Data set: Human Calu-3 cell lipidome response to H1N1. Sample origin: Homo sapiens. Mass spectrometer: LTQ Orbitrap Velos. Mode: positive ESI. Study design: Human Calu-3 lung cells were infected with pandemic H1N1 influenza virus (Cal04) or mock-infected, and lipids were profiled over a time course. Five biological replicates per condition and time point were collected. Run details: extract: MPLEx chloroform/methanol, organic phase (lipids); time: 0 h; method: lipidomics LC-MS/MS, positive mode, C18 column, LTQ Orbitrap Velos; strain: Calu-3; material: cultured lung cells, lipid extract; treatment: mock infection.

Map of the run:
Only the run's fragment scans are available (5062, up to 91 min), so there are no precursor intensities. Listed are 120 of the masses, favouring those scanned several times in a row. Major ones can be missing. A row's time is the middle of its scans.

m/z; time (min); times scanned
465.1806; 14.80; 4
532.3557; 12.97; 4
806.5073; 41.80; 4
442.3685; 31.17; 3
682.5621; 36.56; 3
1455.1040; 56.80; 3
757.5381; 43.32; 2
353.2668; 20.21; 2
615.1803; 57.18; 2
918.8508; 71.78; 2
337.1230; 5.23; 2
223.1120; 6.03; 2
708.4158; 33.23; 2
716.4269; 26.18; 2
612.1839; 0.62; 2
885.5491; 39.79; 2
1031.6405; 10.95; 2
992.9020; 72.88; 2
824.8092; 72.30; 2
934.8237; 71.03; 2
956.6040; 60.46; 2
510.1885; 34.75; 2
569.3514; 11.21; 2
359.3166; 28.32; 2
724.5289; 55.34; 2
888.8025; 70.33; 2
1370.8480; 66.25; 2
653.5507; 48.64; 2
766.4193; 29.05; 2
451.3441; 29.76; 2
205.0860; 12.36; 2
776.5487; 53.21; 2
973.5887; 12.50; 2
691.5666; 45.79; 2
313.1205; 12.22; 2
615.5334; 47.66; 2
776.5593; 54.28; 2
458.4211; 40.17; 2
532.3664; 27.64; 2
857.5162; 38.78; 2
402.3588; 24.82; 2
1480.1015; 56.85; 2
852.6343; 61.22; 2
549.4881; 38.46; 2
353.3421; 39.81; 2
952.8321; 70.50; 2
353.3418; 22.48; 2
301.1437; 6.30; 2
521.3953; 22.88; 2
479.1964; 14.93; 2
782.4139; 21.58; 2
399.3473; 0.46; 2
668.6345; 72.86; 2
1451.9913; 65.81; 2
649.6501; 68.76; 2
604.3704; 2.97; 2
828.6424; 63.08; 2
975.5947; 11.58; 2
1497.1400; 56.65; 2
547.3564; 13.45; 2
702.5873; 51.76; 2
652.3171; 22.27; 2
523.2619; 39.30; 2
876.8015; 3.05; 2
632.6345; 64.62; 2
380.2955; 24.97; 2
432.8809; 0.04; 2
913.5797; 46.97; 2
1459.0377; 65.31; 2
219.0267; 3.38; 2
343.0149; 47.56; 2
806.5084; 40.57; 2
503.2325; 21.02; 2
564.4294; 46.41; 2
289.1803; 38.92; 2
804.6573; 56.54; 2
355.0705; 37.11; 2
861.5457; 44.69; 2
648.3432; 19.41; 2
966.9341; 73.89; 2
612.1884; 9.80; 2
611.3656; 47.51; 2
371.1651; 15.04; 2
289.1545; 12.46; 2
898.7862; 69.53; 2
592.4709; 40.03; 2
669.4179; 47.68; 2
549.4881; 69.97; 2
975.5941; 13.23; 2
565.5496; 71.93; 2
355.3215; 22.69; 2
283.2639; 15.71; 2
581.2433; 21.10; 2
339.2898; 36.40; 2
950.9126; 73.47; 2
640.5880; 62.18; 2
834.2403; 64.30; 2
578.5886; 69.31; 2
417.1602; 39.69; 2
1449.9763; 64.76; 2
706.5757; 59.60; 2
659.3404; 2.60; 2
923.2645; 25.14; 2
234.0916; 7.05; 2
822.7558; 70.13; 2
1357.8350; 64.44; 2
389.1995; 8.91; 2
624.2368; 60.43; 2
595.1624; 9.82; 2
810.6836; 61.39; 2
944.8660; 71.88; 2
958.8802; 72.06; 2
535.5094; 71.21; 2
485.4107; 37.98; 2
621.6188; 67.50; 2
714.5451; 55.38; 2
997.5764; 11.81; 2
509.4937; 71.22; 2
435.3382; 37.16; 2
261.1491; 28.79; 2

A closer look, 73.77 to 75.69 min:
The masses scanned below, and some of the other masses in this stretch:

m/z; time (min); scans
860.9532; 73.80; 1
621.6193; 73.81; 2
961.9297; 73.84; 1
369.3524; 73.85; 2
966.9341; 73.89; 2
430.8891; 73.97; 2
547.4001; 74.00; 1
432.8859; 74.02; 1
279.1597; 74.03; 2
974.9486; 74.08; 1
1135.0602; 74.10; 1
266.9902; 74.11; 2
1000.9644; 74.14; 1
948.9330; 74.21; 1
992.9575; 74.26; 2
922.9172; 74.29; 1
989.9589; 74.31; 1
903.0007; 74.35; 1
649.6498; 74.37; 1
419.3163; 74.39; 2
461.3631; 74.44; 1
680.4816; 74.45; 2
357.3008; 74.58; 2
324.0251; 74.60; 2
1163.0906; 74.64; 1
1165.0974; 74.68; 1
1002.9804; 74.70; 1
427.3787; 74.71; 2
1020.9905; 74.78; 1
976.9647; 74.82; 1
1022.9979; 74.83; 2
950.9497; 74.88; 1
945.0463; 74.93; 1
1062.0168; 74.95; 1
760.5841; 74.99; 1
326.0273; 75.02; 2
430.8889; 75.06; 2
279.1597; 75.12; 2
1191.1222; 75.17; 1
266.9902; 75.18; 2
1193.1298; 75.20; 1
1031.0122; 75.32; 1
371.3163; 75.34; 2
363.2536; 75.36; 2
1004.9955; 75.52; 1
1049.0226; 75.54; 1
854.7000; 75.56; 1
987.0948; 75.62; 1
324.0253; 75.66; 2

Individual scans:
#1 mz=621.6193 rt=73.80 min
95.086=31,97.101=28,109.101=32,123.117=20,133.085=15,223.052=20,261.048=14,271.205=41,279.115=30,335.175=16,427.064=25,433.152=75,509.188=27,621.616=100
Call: Small ions: 123.117 C9H15+, 109.101 C8H13+, 97.101 C7H13+, 95.086 C7H11+. No formula scored well. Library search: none.

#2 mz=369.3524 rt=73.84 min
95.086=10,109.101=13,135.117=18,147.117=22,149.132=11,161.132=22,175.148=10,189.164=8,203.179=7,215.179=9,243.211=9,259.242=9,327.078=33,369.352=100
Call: Composition C27H45+; not identified further. (p = 1.00). Class: Steroids and steroid derivatives.
Peak formulas, by exact mass: 95.086 C7H11+; 109.101 C8H13+; 135.117 C10H15+; 147.117 C11H15+; 149.132 C11H17+; 161.132 C12H17+; 175.148 C13H19+ loss of C14H26; 189.164 C14H21+ loss of C13H24; 203.179 C15H23+ loss of C12H22; 215.179 C16H23+ loss of C11H22; 243.211 C18H27+ loss of C9H18; 259.242 C19H31+ loss of C8H14; 369.352 C27H45+ (precursor)

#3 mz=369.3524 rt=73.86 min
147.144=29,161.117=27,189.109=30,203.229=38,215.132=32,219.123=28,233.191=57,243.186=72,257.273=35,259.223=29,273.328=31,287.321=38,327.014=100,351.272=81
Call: Composition C27H45+; not identified further. A better scan would help confirm this. Much of the strong signal is not assigned to this ion.

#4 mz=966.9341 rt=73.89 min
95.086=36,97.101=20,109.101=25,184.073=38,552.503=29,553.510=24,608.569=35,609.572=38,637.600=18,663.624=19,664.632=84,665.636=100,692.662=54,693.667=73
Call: Small ions: 109.101 C8H13+, 97.101 C7H13+, 95.086 C7H11+. No formula scored well. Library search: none.

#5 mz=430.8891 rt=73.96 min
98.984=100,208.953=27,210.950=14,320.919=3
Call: Reads as inorganic or metal-containing ion. (p = 0.80)

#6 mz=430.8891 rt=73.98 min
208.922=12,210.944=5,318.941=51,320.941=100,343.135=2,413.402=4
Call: Reads as inorganic or metal-containing ion. (p = 0.65)

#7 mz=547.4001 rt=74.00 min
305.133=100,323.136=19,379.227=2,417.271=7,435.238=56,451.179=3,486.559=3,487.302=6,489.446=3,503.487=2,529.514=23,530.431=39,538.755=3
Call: Composition C33H55O6+; not identified further. A better scan would help confirm this. Much of the strong signal is not assigned to this ion.

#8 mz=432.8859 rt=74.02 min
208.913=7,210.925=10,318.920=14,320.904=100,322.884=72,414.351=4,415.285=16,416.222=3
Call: Reads as inorganic or metal-containing ion. A better scan would help confirm this. (p = 0.78)

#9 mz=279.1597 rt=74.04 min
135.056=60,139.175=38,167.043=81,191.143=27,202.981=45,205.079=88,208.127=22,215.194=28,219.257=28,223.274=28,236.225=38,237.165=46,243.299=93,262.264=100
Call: Composition C16H23O4+; not identified further. A better scan would help confirm this.

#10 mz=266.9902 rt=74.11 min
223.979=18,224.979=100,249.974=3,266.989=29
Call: Reads as inorganic or metal-containing ion. (p = 0.80)

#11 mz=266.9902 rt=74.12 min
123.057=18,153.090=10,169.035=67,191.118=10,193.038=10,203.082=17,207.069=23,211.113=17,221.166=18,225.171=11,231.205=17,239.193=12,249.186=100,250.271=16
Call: Reads as inorganic or metal-containing ion. A better scan would help confirm this. (p = 0.78)

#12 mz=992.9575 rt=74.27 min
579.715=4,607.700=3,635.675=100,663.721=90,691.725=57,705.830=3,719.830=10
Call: Tentative composition C63H126NO6+.

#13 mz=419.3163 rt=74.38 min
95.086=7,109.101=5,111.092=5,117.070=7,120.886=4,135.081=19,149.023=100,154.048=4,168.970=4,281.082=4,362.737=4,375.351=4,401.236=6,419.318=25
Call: Likely formula C26H42O4 ([M+H]+, ion C26H43O4+). (p = 0.77).
Peak formulas, by exact mass: 95.086 C7H11+; 109.101 C8H13+; 117.070 C9H9+; 135.081 C9H11O+; 149.023 C8H5O3+; 419.318 C26H43O4+ (precursor)

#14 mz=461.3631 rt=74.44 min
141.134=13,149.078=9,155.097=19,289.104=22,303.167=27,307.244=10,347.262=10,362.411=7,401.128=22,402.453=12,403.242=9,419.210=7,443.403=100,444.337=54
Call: Composition C29H49O4+; not identified further. A better scan would help confirm this.

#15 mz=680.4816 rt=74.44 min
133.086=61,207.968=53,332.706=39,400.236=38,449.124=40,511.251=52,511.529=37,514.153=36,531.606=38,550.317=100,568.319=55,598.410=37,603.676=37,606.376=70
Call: Tentative composition C42H67NO4P+. This ion alone may not settle the call.

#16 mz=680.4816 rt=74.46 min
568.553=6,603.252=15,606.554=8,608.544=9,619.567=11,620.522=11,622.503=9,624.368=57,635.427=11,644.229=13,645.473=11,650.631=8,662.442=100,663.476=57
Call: Tentative composition C42H67NO4P+. This ion alone may not settle the call.

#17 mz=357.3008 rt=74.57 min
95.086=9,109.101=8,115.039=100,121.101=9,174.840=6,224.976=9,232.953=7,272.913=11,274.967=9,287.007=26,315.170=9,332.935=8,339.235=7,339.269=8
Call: Likely formula C21H40O4 ([M+H]+, ion C21H41O4+). (p = 0.86). Class: Fatty Acyls.
Peak formulas, by exact mass: 95.086 C7H11+; 109.101 C8H13+; 115.039 C5H7O3+; 121.101 C9H13+
Chance of each structure for C21H40O4 [M+H]+: 0.06 5-hexadecoxy-5-oxopentanoic acid, CCCCCCCCCCCCCCCCOC(=O)CCCC(=O)O; 0.06 bis(2-ethylhexyl) pentanedioate, CCCCC(CC)COC(=O)CCCC(=O)OCC(CC)CCCC; 0.88 not listed

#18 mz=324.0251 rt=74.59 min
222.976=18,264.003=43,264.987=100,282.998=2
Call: Losses from the precursor: C2H4O2 to 264.003. Ranked ion formulas (unconfirmed): C11H12NNaO7P+ 0.17. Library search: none.

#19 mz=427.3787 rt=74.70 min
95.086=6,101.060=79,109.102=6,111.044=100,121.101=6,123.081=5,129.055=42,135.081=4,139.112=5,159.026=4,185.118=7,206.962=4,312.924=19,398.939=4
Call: Likely formula C26H50O4 ([M+H]+, ion C26H51O4+). (p = 0.96).
Peak formulas, by exact mass: 95.086 C7H11+; 101.060 C5H9O2+; 109.102 C8H13+; 111.044 C6H7O2+; 121.101 C9H13+; 123.081 C8H11O+; 129.055 C6H9O3+; 135.081 C9H11O+; 139.112 C9H15O+; 185.118 C10H17O3+
Chance of each structure for C26H50O4 [M+H]+: 0.21 bis(8-methylnonyl) hexanedioate, CC(C)CCCCCCCOC(=O)CCCCC(=O)OCCCCCCCC(C)C; 0.08 didecyl hexanedioate, CCCCCCCCCCOC(=O)CCCCC(=O)OCCCCCCCCCC; 0.03 bis(5-methyl-2-propan-2-ylhexyl) hexanedioate, CC(C)CCC(COC(=O)CCCCC(=O)OCC(CCC(C)C)C(C)C)C(C)C; 0.68 not listed

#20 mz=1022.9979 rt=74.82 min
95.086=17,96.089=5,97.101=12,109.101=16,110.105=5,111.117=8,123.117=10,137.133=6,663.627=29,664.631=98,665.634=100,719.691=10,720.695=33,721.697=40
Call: Composition C65H130NO6+; not identified further. (p = 0.94) Class: Glycerolipids. The selected precursor is its M+2 isotope peak.

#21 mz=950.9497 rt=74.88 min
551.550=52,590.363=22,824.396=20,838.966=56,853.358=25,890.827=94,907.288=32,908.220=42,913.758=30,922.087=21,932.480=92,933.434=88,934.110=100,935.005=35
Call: Tentative composition C61H124NO5+. A better scan would help confirm this.

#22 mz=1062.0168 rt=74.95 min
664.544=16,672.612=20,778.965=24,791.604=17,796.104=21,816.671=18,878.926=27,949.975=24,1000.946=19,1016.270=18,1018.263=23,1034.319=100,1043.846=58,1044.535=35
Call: Tentative composition C67H133N2O6+. This ion alone may not settle the call.

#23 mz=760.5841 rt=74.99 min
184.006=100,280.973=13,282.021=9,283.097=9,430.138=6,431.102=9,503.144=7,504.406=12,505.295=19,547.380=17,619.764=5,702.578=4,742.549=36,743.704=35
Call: Tentative composition C42H83NO8P+. A better scan would help confirm this.

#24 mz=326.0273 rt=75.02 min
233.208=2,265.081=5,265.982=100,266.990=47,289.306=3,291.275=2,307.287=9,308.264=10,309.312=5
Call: Reads as inorganic or metal-containing ion. A better scan would help confirm this. (p = 0.78)

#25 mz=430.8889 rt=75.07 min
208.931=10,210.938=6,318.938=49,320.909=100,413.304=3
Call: Reads as inorganic or metal-containing ion. A better scan would help confirm this. (p = 0.78)

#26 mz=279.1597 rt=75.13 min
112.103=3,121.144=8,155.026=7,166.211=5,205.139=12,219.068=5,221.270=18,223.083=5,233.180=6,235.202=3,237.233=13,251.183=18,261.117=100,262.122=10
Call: Composition C16H23O4+; not identified further. A better scan would help confirm this. Much of the strong signal is not assigned to this ion.

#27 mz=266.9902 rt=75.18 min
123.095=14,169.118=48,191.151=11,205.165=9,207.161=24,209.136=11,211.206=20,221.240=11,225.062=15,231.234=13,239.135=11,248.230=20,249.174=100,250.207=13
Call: Reads as inorganic or metal-containing ion. A better scan would help confirm this. (p = 0.78)

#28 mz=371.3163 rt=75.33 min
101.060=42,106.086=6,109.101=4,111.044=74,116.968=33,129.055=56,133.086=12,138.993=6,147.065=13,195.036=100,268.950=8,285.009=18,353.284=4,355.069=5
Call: Composition C22H43O4+; not identified further. (p = 0.98). Class: Fatty Acyls.
Peak formulas, by exact mass: 101.060 C5H9O2+; 109.101 C8H13+; 111.044 C6H7O2+; 129.055 C6H9O3+; 147.065 C6H11O4+

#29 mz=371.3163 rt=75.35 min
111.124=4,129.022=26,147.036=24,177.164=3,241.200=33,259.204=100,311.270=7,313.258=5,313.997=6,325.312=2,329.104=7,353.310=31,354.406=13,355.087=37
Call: Tentative composition C22H43O4+. Much of the strong signal is not assigned to this ion.

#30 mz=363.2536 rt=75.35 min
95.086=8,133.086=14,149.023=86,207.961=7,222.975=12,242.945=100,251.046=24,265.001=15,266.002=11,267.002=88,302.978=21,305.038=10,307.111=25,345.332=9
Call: Tentative composition C22H35O4+.

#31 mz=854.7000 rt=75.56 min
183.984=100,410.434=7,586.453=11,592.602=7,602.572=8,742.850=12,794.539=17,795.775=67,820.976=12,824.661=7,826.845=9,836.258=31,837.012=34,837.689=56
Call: Tentative composition C50H97NO7P+. This ion alone may not settle the call.

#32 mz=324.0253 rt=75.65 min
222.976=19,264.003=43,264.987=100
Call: Losses from the precursor: C2H4O2 to 264.003. Ranked ion formulas (unconfirmed): C8H16KNO8P+ 0.08. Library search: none.

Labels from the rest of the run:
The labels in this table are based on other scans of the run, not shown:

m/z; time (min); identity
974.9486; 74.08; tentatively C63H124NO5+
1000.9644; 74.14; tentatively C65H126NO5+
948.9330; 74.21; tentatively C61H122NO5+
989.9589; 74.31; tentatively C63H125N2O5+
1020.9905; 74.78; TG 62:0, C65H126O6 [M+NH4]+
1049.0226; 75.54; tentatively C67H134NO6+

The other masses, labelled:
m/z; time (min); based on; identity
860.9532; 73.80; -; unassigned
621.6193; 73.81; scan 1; unassigned
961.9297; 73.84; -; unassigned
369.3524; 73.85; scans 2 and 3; C27H45+
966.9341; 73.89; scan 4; unassigned
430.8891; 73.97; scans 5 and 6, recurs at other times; probably an inorganic or metal-containing ion (perhaps background, or a peak's tail)
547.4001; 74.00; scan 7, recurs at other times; probably C33H55O6+ (the spectrum may be mixed) (perhaps background, or a peak's tail)
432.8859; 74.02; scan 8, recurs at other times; probably an inorganic or metal-containing ion (perhaps background, or a peak's tail)
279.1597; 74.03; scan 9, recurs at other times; probably C16H23O4+ (perhaps background, or a peak's tail)
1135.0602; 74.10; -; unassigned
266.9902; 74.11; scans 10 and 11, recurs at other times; probably an inorganic or metal-containing ion (perhaps background, or a peak's tail)
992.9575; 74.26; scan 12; tentatively C63H126NO6+
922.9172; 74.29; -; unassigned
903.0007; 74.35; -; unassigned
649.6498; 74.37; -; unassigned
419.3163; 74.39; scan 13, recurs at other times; probably C26H42O4 [M+H]+ (perhaps background, or a peak's tail)
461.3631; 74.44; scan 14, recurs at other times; probably C29H49O4+ (perhaps background, or a peak's tail)
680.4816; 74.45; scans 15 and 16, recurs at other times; tentatively C42H67NO4P+ (perhaps background, or a peak's tail)
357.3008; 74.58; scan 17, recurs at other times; probably C21H40O4 [M+H]+ (perhaps background, or a peak's tail)
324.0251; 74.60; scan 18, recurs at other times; unassigned (perhaps background, or a peak's tail)
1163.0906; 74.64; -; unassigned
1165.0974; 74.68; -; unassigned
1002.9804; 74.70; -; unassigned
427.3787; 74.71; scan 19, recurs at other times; probably C26H50O4 [M+H]+ (perhaps background, or a peak's tail)
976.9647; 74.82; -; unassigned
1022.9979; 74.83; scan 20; perhaps an isotope peak of C65H130NO6+
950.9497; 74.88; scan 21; tentatively C61H124NO5+
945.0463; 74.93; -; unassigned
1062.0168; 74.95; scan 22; tentatively C67H133N2O6+
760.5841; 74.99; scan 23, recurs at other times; tentatively C42H83NO8P+ (perhaps background, or a peak's tail)
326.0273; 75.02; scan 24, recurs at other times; probably an inorganic or metal-containing ion (perhaps background, or a peak's tail)
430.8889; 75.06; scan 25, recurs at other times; probably an inorganic or metal-containing ion (perhaps background, or a peak's tail)
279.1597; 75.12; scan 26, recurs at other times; probably C16H23O4+ (the spectrum may be mixed) (perhaps background, or a peak's tail)
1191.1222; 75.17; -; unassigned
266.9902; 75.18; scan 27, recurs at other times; probably an inorganic or metal-containing ion (perhaps background, or a peak's tail)
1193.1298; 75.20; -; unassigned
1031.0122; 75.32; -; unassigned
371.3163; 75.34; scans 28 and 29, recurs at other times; C22H43O4+ (perhaps background, or a peak's tail)
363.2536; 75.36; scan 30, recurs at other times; tentatively C22H35O4+ (perhaps background, or a peak's tail)
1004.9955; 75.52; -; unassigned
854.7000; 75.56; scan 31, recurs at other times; tentatively C50H97NO7P+ (perhaps background, or a peak's tail)
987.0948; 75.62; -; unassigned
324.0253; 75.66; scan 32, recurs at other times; unassigned (perhaps background, or a peak's tail)